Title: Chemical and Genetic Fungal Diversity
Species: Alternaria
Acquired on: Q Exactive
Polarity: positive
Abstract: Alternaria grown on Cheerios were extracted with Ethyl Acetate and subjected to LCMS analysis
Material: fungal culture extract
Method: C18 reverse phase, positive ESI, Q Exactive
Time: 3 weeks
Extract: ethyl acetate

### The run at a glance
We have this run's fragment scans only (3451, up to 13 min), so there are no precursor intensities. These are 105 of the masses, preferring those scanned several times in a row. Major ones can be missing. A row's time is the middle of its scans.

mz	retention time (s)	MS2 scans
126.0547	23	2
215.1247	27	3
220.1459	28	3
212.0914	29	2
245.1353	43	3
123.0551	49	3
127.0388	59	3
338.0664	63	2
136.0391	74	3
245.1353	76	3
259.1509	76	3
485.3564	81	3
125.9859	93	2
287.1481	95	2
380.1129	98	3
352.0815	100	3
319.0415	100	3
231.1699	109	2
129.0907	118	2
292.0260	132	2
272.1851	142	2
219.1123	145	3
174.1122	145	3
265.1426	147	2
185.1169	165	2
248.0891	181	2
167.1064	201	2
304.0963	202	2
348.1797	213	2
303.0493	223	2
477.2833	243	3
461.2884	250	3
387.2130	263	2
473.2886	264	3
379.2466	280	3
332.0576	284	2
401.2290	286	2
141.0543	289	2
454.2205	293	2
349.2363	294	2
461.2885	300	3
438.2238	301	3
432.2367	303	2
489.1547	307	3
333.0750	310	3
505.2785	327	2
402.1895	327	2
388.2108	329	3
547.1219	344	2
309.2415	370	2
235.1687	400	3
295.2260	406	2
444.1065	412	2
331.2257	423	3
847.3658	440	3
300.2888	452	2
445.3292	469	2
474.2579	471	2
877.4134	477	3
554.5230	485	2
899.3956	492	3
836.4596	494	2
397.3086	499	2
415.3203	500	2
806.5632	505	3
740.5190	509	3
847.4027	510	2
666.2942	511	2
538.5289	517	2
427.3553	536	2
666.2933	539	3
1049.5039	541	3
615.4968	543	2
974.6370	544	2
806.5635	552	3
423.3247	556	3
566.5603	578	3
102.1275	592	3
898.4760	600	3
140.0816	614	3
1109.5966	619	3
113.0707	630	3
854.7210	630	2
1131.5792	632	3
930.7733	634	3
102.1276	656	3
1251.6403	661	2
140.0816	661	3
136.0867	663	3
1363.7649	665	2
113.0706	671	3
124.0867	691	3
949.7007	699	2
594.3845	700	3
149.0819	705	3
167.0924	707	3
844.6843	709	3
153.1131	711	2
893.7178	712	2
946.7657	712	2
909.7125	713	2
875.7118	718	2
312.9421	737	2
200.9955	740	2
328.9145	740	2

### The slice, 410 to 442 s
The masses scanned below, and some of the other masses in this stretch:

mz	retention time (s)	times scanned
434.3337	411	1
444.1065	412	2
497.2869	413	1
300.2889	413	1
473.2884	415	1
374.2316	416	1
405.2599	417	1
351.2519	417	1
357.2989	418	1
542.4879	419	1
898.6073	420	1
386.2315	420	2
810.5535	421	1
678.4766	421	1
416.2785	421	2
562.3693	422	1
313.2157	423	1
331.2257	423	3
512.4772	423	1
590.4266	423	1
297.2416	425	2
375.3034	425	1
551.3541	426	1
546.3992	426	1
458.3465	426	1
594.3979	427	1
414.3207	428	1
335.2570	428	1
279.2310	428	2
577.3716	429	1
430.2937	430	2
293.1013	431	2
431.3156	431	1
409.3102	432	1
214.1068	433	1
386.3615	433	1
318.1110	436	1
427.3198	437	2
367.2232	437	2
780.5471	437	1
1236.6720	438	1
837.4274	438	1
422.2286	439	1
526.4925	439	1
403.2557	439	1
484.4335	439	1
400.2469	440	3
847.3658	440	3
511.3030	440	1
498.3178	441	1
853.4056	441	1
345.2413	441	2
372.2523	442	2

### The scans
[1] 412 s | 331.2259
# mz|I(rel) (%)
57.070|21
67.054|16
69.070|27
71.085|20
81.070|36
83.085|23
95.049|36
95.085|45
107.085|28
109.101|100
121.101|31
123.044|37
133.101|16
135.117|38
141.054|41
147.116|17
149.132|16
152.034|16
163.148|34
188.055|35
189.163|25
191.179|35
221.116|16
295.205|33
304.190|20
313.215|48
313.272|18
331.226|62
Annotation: Ion formula C21H31O3+; adduct and structure open. Confidence 1.00.
Peaks:
- 57.070 C4H9+
- 67.054 C5H7+
- 69.070 C5H9+
- 71.085 C5H11+
- 81.070 C6H9+
- 83.085 C6H11+
- 95.049 C6H7O+
- 95.085 C7H11+
- 107.085 C8H11+
- 109.101 C8H13+
- 123.044 C7H7O2+
- 133.101 C10H13+
- 135.117 C10H15+
- 141.054 C7H9O3+
- 147.116 C11H15+
- 149.132 C11H17+
- 163.148 C12H19+
- 189.163 C14H21+
- 191.179 C14H23+
- 221.116 C13H17O3+
- 295.205 C21H27O+ loss of 2 H2O
- 313.215 C21H29O2+ loss of H2O
- 331.226 C21H31O3+ precursor

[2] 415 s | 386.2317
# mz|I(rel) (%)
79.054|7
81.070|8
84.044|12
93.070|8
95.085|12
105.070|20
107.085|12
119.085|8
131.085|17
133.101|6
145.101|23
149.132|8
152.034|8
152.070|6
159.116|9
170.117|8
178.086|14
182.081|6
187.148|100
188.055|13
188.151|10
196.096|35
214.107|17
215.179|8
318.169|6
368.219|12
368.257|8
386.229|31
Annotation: Level 3: related to the [M+H]+ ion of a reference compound, CC=CC=CC1C=CC2CC(C)CCC2C1(C)C(=O)c1c(O)[nH]c(C(C)O)c1O, with -CH2 (-14.0157 Da). 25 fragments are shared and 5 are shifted. Likely C23H31NO4, observed as [M+H]+. The link is tentative.
Peaks:
- 79.054 C6H7+
- 81.070 C6H9+
- 84.044 C4H6NO+
- 93.070 C7H9+
- 95.085 C7H11+
- 105.070 C8H9+
- 107.085 C8H11+
- 119.085 C9H11+
- 131.085 C10H11+
- 133.101 C10H13+
- 145.101 C11H13+
- 149.132 C11H17+
- 152.034 C7H6NO3+
- 152.070 C8H10NO2+
- 159.116 C12H15+
- 178.086 C10H12NO2+
- 182.081 C9H12NO3+
- 187.148 C14H19+
- 196.096 C10H14NO3+
- 318.169 C18H24NO4+ loss of C5H8
- 386.229 C23H32NO4+ precursor

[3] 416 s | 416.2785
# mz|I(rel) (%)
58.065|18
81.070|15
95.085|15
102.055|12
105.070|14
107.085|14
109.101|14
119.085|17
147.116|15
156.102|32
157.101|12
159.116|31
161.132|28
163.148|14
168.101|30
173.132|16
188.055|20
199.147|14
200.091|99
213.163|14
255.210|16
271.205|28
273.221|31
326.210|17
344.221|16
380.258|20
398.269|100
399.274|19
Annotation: Likely formula C25H37NO4 ([M+H]+, ion C25H38NO4+). Confidence 0.95.
Peaks:
- 58.065 C3H8N+
- 81.070 C6H9+
- 95.085 C7H11+
- 102.055 C4H8NO2+
- 105.070 C8H9+
- 107.085 C8H11+
- 109.101 C8H13+
- 119.085 C9H11+
- 147.116 C11H15+
- 156.102 C8H14NO2+
- 157.101 C12H13+
- 159.116 C12H15+
- 161.132 C12H17+
- 163.148 C12H19+
- 168.101 C9H14NO2+
- 173.132 C13H17+
- 199.147 C15H19+
- 200.091 C9H14NO4+
- 213.163 C16H21+
- 255.210 C19H27+
- 271.205 C19H27O+
- 273.221 C19H29O+
- 326.210 C21H28NO2+ loss of C4H10O2
- 344.221 C21H30NO3+ loss of C4H8O
- 380.258 C25H34NO2+ loss of 2 H2O
- 398.269 C25H36NO3+ loss of H2O
Structure candidates for C25H37NO4 [M+H]+, most likely first:
- CC1CC(C)C2C(C=CC(C3(C)OC3C)C2C(=O)C2=C(O)C(C(C)C)N(C)C2=O)C1: 20%
- not listed: 80%

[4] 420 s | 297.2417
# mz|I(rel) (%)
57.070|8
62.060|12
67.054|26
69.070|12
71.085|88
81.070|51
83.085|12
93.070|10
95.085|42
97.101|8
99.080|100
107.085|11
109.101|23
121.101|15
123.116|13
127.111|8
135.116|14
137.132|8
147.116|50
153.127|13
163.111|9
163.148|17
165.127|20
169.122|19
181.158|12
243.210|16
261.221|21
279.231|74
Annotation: Ion formula C18H33O3+; adduct and structure open. Confidence 1.00.
Peaks:
- 57.070 C4H9+
- 67.054 C5H7+
- 69.070 C5H9+
- 71.085 C5H11+
- 81.070 C6H9+
- 83.085 C6H11+
- 93.070 C7H9+
- 95.085 C7H11+
- 97.101 C7H13+
- 99.080 C6H11O+
- 107.085 C8H11+
- 109.101 C8H13+
- 123.116 C9H15+
- 127.111 C8H15O+
- 135.116 C10H15+
- 137.132 C10H17+
- 147.116 C11H15+
- 153.127 C10H17O+
- 163.111 C11H15O+
- 163.148 C12H19+
- 165.127 C11H17O+
- 169.122 C10H17O2+
- 181.158 C12H21O+
- 243.210 C18H27+ loss of 3 H2O
- 261.221 C18H29O+ loss of 2 H2O
- 279.231 C18H31O2+ loss of H2O

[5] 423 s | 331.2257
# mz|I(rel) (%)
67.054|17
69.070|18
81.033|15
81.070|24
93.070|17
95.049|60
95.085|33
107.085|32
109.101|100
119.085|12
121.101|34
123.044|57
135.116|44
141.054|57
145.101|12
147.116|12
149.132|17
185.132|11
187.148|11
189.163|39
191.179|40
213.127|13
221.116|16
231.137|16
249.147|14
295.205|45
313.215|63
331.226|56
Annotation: Ion formula C21H31O3+; adduct and structure open. Confidence 1.00. Class: Prenol lipids.
Peaks:
- 67.054 C5H7+
- 69.070 C5H9+
- 81.033 C5H5O+
- 81.070 C6H9+
- 93.070 C7H9+
- 95.049 C6H7O+
- 95.085 C7H11+
- 107.085 C8H11+
- 109.101 C8H13+
- 119.085 C9H11+
- 123.044 C7H7O2+
- 135.116 C10H15+
- 141.054 C7H9O3+
- 145.101 C11H13+
- 147.116 C11H15+
- 149.132 C11H17+
- 185.132 C14H17+
- 187.148 C14H19+
- 189.163 C14H21+
- 191.179 C14H23+
- 213.127 C15H17O+
- 221.116 C13H17O3+
- 231.137 C15H19O2+
- 249.147 C15H21O3+ loss of C6H10
- 295.205 C21H27O+ loss of 2 H2O
- 313.215 C21H29O2+ loss of H2O
- 331.226 C21H31O3+ precursor

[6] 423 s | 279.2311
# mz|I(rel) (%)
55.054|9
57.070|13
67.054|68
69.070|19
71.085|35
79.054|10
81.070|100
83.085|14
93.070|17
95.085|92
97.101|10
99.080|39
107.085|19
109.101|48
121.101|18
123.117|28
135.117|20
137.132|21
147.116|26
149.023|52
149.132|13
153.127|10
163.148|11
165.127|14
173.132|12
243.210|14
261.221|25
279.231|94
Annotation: Ion formula C18H31O2+; adduct and structure open. May be an in-source fragment. Confidence 1.00.
Peaks:
- 55.054 C4H7+
- 57.070 C4H9+
- 67.054 C5H7+
- 69.070 C5H9+
- 71.085 C5H11+
- 79.054 C6H7+
- 81.070 C6H9+
- 83.085 C6H11+
- 93.070 C7H9+
- 95.085 C7H11+
- 97.101 C7H13+
- 99.080 C6H11O+
- 107.085 C8H11+
- 109.101 C8H13+
- 123.117 C9H15+
- 135.117 C10H15+
- 137.132 C10H17+
- 147.116 C11H15+
- 149.132 C11H17+
- 153.127 C10H17O+
- 163.148 C12H19+
- 165.127 C11H17O+
- 243.210 C18H27+ loss of 2 H2O
- 261.221 C18H29O+ loss of H2O
- 279.231 C18H31O2+ precursor

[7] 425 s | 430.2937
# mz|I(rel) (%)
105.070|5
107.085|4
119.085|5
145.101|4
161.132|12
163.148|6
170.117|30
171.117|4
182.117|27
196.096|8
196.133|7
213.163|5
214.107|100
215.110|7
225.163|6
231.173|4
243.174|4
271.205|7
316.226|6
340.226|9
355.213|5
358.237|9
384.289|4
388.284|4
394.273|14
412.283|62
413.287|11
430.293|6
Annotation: C26H39NO4, [M+H]+, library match (level 2). SMILES CCC(C)c1c(O)c(C(=O)C2C3C(C)CC(C)CC3C=CC2C2(C)OC2C)c(O)n1C.
Peaks:
- 105.070 C8H9+
- 107.085 C8H11+
- 119.085 C9H11+
- 145.101 C11H13+
- 161.132 C12H17+
- 163.148 C12H19+
- 170.117 C9H16NO2+ (piece *c1c(O)c(C(C)CC)n(C)c1O)
- 171.117 C13H15+
- 182.117 C10H16NO2+
- 196.096 C10H14NO3+ (piece *C(=O)c1c(O)c(C(C)CC)n(C)c1O)
- 196.133 C11H18NO2+
- 213.163 C16H21+
- 214.107 C10H16NO4+
- 225.163 C17H21+
- 231.173 C16H23O+
- 243.174 C17H23O+
- 316.226 C20H30NO2+
- 340.226 C22H30NO2+ loss of C4H10O2
- 358.237 C22H32NO3+ (piece *C1C=CC2CC(C)CC(C)C2C1C(=O)c1c(O)c(C(C)CC)n(C)c1O)
- 384.289 C25H38NO2+ loss of CH2O2
- 388.284 C24H38NO3+ loss of C2H2O
- 394.273 C26H36NO2+ loss of 2 H2O
- 412.283 C26H38NO3+ loss of H2O
- 430.293 C26H40NO4+ precursor

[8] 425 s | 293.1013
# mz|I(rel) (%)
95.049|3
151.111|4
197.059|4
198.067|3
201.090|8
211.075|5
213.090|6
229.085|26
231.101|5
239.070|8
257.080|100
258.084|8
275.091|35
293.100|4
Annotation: Formula C15H16O6, ion [M+H]+. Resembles Altenuene (COc1cc(O)c2c(c1)C1=CC(O)C(O)CC1(C)OC2=O) but not peak for peak; possibly an isomer.
Peaks:
- 197.059 C13H9O2+
- 201.090 C13H13O2+ loss of C2H4O4
- 211.075 C14H11O2+
- 213.090 C14H13O2+ loss of CH4O4
- 229.085 C14H13O3+ loss of CH2O2 + H2O
- 231.101 C14H15O3+ loss of CH2O3
- 239.070 C15H11O3+ loss of 3 H2O
- 257.080 C15H13O4+ loss of 2 H2O
- 275.091 C15H15O5+ loss of H2O
- 293.100 C15H17O6+ precursor

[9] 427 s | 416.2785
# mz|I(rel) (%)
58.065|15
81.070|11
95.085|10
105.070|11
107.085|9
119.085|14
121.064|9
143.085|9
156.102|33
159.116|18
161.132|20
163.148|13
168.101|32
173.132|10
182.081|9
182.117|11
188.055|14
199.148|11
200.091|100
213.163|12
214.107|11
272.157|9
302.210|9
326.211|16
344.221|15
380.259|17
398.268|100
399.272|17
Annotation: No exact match. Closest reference: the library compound, CCC(C)c1c(O)c(C(=O)C2C3C(C)CC(C)CC3C=CC2C2(C)OC2C)c(O)n1C ([M+H]+ 430.2952), shifted by -14.0157 (-CH2). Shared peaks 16, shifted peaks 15. So [M+H]+ of C25H37NO4. Reads as one CH2 fewer (demethylated form or lower homolog). Treat the relationship as a lead only.
Peaks:
- 81.070 C6H9+
- 95.085 C7H11+
- 105.070 C8H9+
- 107.085 C8H11+
- 119.085 C9H11+
- 143.085 C11H11+
- 156.102 C8H14NO2+
- 159.116 C12H15+
- 161.132 C12H17+
- 163.148 C12H19+
- 168.101 C9H14NO2+
- 182.081 C9H12NO3+
- 182.117 C10H16NO2+
- 199.148 C15H19+
- 200.091 C9H14NO4+
- 213.163 C16H21+
- 214.107 C10H16NO4+
- 302.210 C19H28NO2+
- 326.211 C21H28NO2+ loss of C4H10O2
- 344.221 C21H30NO3+ loss of C4H8O
- 380.259 C25H34NO2+ loss of 2 H2O
- 398.268 C25H36NO3+ loss of H2O

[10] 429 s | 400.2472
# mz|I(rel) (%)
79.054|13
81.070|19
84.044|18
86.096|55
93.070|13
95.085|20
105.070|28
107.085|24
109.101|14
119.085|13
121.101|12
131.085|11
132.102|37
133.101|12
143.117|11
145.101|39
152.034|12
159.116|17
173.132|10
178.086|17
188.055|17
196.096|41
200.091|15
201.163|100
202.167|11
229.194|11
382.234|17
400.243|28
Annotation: Tentative: Altersetin (C24H33NO4, [M+H]+), CC=CC=CC1C=CC2CC(C)CCC2C1(C)C(O)=C1C(=O)C(C(C)O)N=C1O, or a close isomer. The spectrum does not separate it from CC=CC=CC1C=CC2CC(C)CCC2C1(C)C(=O)c1c(O)[nH]c(C(C)O)c1O.
Peaks:
- 79.054 C6H7+
- 81.070 C6H9+
- 84.044 C4H6NO+
- 93.070 C7H9+
- 95.085 C7H11+
- 105.070 C8H9+
- 107.085 C8H11+
- 109.101 C8H13+
- 119.085 C9H11+
- 131.085 C10H11+
- 133.101 C10H13+
- 145.101 C11H13+
- 152.034 C7H6NO3+
- 159.116 C12H15+
- 173.132 C13H17+
- 178.086 C10H12NO2+
- 196.096 C10H14NO3+
- 201.163 C15H21+
- 400.243 C24H34NO4+ precursor

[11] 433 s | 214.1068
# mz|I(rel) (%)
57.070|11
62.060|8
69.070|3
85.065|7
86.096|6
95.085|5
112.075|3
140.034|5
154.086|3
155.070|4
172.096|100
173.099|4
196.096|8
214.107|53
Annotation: Ion formula C10H16NO4+; adduct and structure open. Confidence 1.00.
Peaks:
- 57.070 C4H9+
- 62.060 C2H8NO+
- 85.065 C5H9O+
- 86.096 C5H12N+
- 95.085 C7H11+
- 140.034 C6H6NO3+ loss of C4H10O
- 155.070 C8H11O3+ loss of C2H5NO
- 172.096 C8H14NO3+ loss of C2H2O
- 196.096 C10H14NO3+ loss of H2O
- 214.107 C10H16NO4+ precursor

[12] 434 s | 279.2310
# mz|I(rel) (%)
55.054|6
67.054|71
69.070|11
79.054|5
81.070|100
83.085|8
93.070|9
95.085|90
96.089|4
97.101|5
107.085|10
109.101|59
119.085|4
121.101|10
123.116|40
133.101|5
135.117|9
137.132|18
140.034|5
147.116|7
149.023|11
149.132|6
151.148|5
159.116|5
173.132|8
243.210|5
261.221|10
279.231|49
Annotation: Ion formula C18H31O2+; adduct and structure open. Confidence 1.00.
Peaks:
- 55.054 C4H7+
- 67.054 C5H7+
- 69.070 C5H9+
- 79.054 C6H7+
- 81.070 C6H9+
- 83.085 C6H11+
- 93.070 C7H9+
- 95.085 C7H11+
- 97.101 C7H13+
- 107.085 C8H11+
- 109.101 C8H13+
- 119.085 C9H11+
- 123.116 C9H15+
- 133.101 C10H13+
- 135.117 C10H15+
- 137.132 C10H17+
- 147.116 C11H15+
- 149.132 C11H17+
- 151.148 C11H19+
- 243.210 C18H27+ loss of 2 H2O
- 261.221 C18H29O+ loss of H2O
- 279.231 C18H31O2+ precursor

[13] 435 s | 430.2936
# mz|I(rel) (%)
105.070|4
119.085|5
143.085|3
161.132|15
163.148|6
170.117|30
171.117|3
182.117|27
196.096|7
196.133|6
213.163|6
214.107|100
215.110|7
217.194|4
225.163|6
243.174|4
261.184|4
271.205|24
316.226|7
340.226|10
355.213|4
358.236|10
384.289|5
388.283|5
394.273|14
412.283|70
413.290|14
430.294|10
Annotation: Level 2: C26H39NO4 | [M+H]+ | CCC(C)c1c(O)c(C(=O)C2C3C(C)CC(C)CC3C=CC2C2(C)OC2C)c(O)n1C.
Peaks:
- 105.070 C8H9+
- 119.085 C9H11+
- 143.085 C11H11+
- 161.132 C12H17+
- 163.148 C12H19+
- 170.117 C9H16NO2+ (piece *c1c(O)c(C(C)CC)n(C)c1O)
- 171.117 C13H15+
- 182.117 C10H16NO2+
- 196.096 C10H14NO3+ (piece *C(=O)c1c(O)c(C(C)CC)n(C)c1O)
- 196.133 C11H18NO2+
- 213.163 C16H21+
- 214.107 C10H16NO4+
- 217.194 C16H25+
- 225.163 C17H21+
- 243.174 C17H23O+
- 261.184 C17H25O2+ (piece *C(=O)C1C2C(C)CC(C)CC2C=CC1C1(C)OC1C)
- 316.226 C20H30NO2+
- 340.226 C22H30NO2+ loss of C4H10O2
- 358.236 C22H32NO3+ (piece *C1C=CC2CC(C)CC(C)C2C1C(=O)c1c(O)c(C(C)CC)n(C)c1O)
- 384.289 C25H38NO2+ loss of CH2O2
- 388.283 C24H38NO3+ loss of C2H2O
- 394.273 C26H36NO2+ loss of 2 H2O
- 412.283 C26H38NO3+ loss of H2O
- 430.294 C26H40NO4+ precursor

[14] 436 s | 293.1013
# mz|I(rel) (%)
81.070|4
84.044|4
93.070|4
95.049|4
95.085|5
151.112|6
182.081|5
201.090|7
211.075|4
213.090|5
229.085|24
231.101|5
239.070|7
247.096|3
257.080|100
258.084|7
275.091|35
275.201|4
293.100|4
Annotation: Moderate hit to Altenuene, COc1cc(O)c2c(c1)C1=CC(O)C(O)CC1(C)OC2=O; C15H16O6 as [M+H]+. The formula is firmer than the structure.
Peaks:
- 201.090 C13H13O2+ loss of C2H4O4
- 211.075 C14H11O2+
- 213.090 C14H13O2+ loss of CH4O4
- 229.085 C14H13O3+ loss of CH2O2 + H2O
- 231.101 C14H15O3+ loss of CH2O3
- 239.070 C15H11O3+ loss of 3 H2O
- 247.096 C14H15O4+ loss of CH2O2
- 257.080 C15H13O4+ loss of 2 H2O
- 275.091 C15H15O5+ loss of H2O
- 293.100 C15H17O6+ precursor

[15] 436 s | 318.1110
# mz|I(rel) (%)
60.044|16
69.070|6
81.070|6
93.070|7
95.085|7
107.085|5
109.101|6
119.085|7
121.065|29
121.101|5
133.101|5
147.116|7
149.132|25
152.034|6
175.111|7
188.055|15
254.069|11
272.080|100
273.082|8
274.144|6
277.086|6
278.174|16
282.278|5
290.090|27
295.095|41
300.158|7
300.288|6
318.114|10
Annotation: By mass alone: 149.132 C11H17+, 147.116 C11H15+, 133.101 C10H13+, 121.065 C8H9O+, 119.085 C9H11+, 109.101 C8H13+, 95.085 C7H11+, 93.070 C7H9+, 81.070 C6H9+, 69.070 C5H9+, 60.044 C2H6NO+.

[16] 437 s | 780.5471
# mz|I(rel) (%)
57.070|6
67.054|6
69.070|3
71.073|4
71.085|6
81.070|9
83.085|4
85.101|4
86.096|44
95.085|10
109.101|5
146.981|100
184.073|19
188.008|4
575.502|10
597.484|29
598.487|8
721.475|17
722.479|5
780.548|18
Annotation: Likely formula C42H80NO8P ([M+Na]+, ion C42H80NNaO8P+). Confidence 0.82.
Peaks:
- 57.070 C4H9+
- 67.054 C5H7+
- 71.085 C5H11+
- 81.070 C6H9+
- 83.085 C6H11+
- 86.096 C5H12N+
- 95.085 C7H11+
- 109.101 C8H13+
- 146.981 C2H5NaO4P+
- 721.475 C39H71NaO8P+ loss of C3H9N
- 780.548 C42H80NNaO8P+ precursor

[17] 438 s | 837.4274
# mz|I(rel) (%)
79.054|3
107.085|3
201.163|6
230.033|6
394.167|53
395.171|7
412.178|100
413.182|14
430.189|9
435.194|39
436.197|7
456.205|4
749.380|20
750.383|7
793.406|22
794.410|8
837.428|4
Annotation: Tentative composition C40H67O18+. What was isolated is the M+2 isotope of that ion.

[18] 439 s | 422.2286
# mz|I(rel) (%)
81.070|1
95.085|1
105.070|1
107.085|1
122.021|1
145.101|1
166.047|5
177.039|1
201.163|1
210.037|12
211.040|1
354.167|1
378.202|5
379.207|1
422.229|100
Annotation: Tentative composition C24H33NNaO4+.

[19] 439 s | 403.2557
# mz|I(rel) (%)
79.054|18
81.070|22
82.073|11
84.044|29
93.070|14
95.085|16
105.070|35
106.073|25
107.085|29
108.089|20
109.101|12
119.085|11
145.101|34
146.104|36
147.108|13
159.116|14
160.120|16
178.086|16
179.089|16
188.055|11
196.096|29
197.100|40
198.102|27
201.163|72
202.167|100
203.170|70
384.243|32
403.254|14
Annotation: By mass alone: 159.116 C12H15+, 145.101 C11H13+, 119.085 C9H11+, 109.101 C8H13+, 107.085 C8H11+, 105.070 C8H9+, 95.085 C7H11+, 93.070 C7H9+, 84.044 C4H6NO+, 81.070 C6H9+, 79.054 C6H7+. Often a marker: 84.044 (glutamate or glutamine fragment); isomers are possible.

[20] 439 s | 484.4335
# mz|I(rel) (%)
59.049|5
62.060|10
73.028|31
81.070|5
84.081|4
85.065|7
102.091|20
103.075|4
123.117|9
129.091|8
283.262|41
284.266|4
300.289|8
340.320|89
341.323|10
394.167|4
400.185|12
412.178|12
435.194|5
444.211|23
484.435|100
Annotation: Tentative composition C29H58NO4+. Confidence 0.88.
Peaks:
- 59.049 C3H7O+
- 62.060 C2H8NO+
- 73.028 C3H5O2+
- 81.070 C6H9+
- 84.081 C5H10N+
- 85.065 C5H9O+
- 102.091 C5H12NO+
- 103.075 C5H11O2+
- 123.117 C9H15+
- 129.091 C7H13O2+
- 283.262 C18H35O2+
- 300.289 C18H38NO2+
- 340.320 C21H42NO2+
- 484.435 C29H58NO4+ precursor

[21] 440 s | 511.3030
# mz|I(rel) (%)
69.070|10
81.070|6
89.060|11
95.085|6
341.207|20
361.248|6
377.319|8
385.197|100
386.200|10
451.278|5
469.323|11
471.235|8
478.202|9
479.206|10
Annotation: Likely formula C29H44O6 ([M+Na]+, ion C29H44NaO6+). This scan alone may not settle the call. Confidence 0.73.
Peaks:
- 69.070 C5H9+
- 81.070 C6H9+
- 95.085 C7H11+
- 341.207 C20H30NaO3+
- 361.248 C24H34NaO+
- 385.197 C21H30NaO5+
Structure candidates for C29H44O6 [M+Na]+, most likely first:
- CC(C)C1=CC(=O)OC1C(O)C(C)C1CCC2C3CC(=O)C4CC(O)C(O)CC4(C)C3CCC12C: 25%
- not listed: 75%

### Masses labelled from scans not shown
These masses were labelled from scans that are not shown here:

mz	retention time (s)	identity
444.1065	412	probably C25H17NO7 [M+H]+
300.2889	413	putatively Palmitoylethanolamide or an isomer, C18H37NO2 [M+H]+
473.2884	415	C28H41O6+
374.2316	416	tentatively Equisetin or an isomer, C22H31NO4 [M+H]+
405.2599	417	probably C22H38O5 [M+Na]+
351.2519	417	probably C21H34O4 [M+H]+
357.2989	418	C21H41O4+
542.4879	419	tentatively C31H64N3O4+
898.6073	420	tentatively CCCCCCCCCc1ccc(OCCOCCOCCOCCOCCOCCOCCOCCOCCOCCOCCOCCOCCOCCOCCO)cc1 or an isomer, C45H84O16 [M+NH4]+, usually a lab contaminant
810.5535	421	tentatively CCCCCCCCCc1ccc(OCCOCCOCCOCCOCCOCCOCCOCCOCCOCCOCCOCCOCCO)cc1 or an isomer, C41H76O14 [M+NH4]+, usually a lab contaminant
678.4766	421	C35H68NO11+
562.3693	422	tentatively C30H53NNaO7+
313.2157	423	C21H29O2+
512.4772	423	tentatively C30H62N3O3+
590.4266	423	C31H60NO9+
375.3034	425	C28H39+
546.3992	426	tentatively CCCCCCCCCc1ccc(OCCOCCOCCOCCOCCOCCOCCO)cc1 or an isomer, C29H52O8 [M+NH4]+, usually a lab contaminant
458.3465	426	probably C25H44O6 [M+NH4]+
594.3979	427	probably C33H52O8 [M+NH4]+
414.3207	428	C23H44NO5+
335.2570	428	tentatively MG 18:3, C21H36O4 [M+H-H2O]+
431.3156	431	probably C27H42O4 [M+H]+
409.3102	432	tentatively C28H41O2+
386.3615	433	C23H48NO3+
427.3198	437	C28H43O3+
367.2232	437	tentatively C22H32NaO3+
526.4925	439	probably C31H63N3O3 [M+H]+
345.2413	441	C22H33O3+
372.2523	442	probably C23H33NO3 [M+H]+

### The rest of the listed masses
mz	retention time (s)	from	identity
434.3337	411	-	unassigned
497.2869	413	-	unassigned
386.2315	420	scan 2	probably C23H31NO4 [M+H]+
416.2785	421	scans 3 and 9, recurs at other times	probably C25H37NO4 [M+H]+ (perhaps background, or a peak's tail)
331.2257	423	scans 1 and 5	C21H31O3+
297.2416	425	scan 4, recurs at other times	C18H33O3+ (perhaps background, or a peak's tail)
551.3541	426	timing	probably [M+Na]+ of the molecule that gives 546.3992 (tentatively CCCCCCCCCc1ccc(OCCOCCOCCOCCOCCOCCOCCO)cc1 or an isomer), usually a lab contaminant
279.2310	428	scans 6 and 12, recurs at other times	C18H31O2+ (perhaps background, or a peak's tail)
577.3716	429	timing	probably [M+H]+ of the molecule that gives 594.3979 (C33H52O8)
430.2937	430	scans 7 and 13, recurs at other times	putatively CCC(C)c1c(O)c(C(=O)C2C3C(C)CC(C)CC3C=CC2C2(C)OC2C)c(O)n1C, C26H39NO4 [M+H]+ (perhaps background, or a peak's tail)
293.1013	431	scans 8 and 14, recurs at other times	tentatively Altenuene or an isomer, C15H16O6 [M+H]+ (perhaps background, or a peak's tail)
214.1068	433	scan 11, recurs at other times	C10H16NO4+ (perhaps background, or a peak's tail)
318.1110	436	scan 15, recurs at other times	unassigned (perhaps background, or a peak's tail)
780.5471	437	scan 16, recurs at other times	probably C42H80NO8P [M+Na]+ (perhaps background, or a peak's tail)
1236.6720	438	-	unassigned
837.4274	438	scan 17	perhaps an isotope peak of C40H67O18+
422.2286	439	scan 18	tentatively C24H33NNaO4+
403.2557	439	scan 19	unassigned
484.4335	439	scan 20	tentatively C29H58NO4+
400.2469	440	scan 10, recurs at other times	tentatively Altersetin or an isomer, C24H33NO4 [M+H]+ (perhaps background, or a peak's tail)
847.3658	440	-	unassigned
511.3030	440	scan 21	probably C29H44O6 [M+Na]+
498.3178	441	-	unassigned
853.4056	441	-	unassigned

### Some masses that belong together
- At 426 s, 2 masses probably come from one molecule, tentatively CCCCCCCCCc1ccc(OCCOCCOCCOCCOCCOCCOCCO)cc1 or an isomer (C29H52O8), usually a lab contaminant: 546.3992 [M+NH4]+ and 551.3541 [M+Na]+.
- At 427 s, 2 masses probably come from one molecule, C33H52O8: 594.3979 [M+NH4]+ and 577.3716 [M+H]+.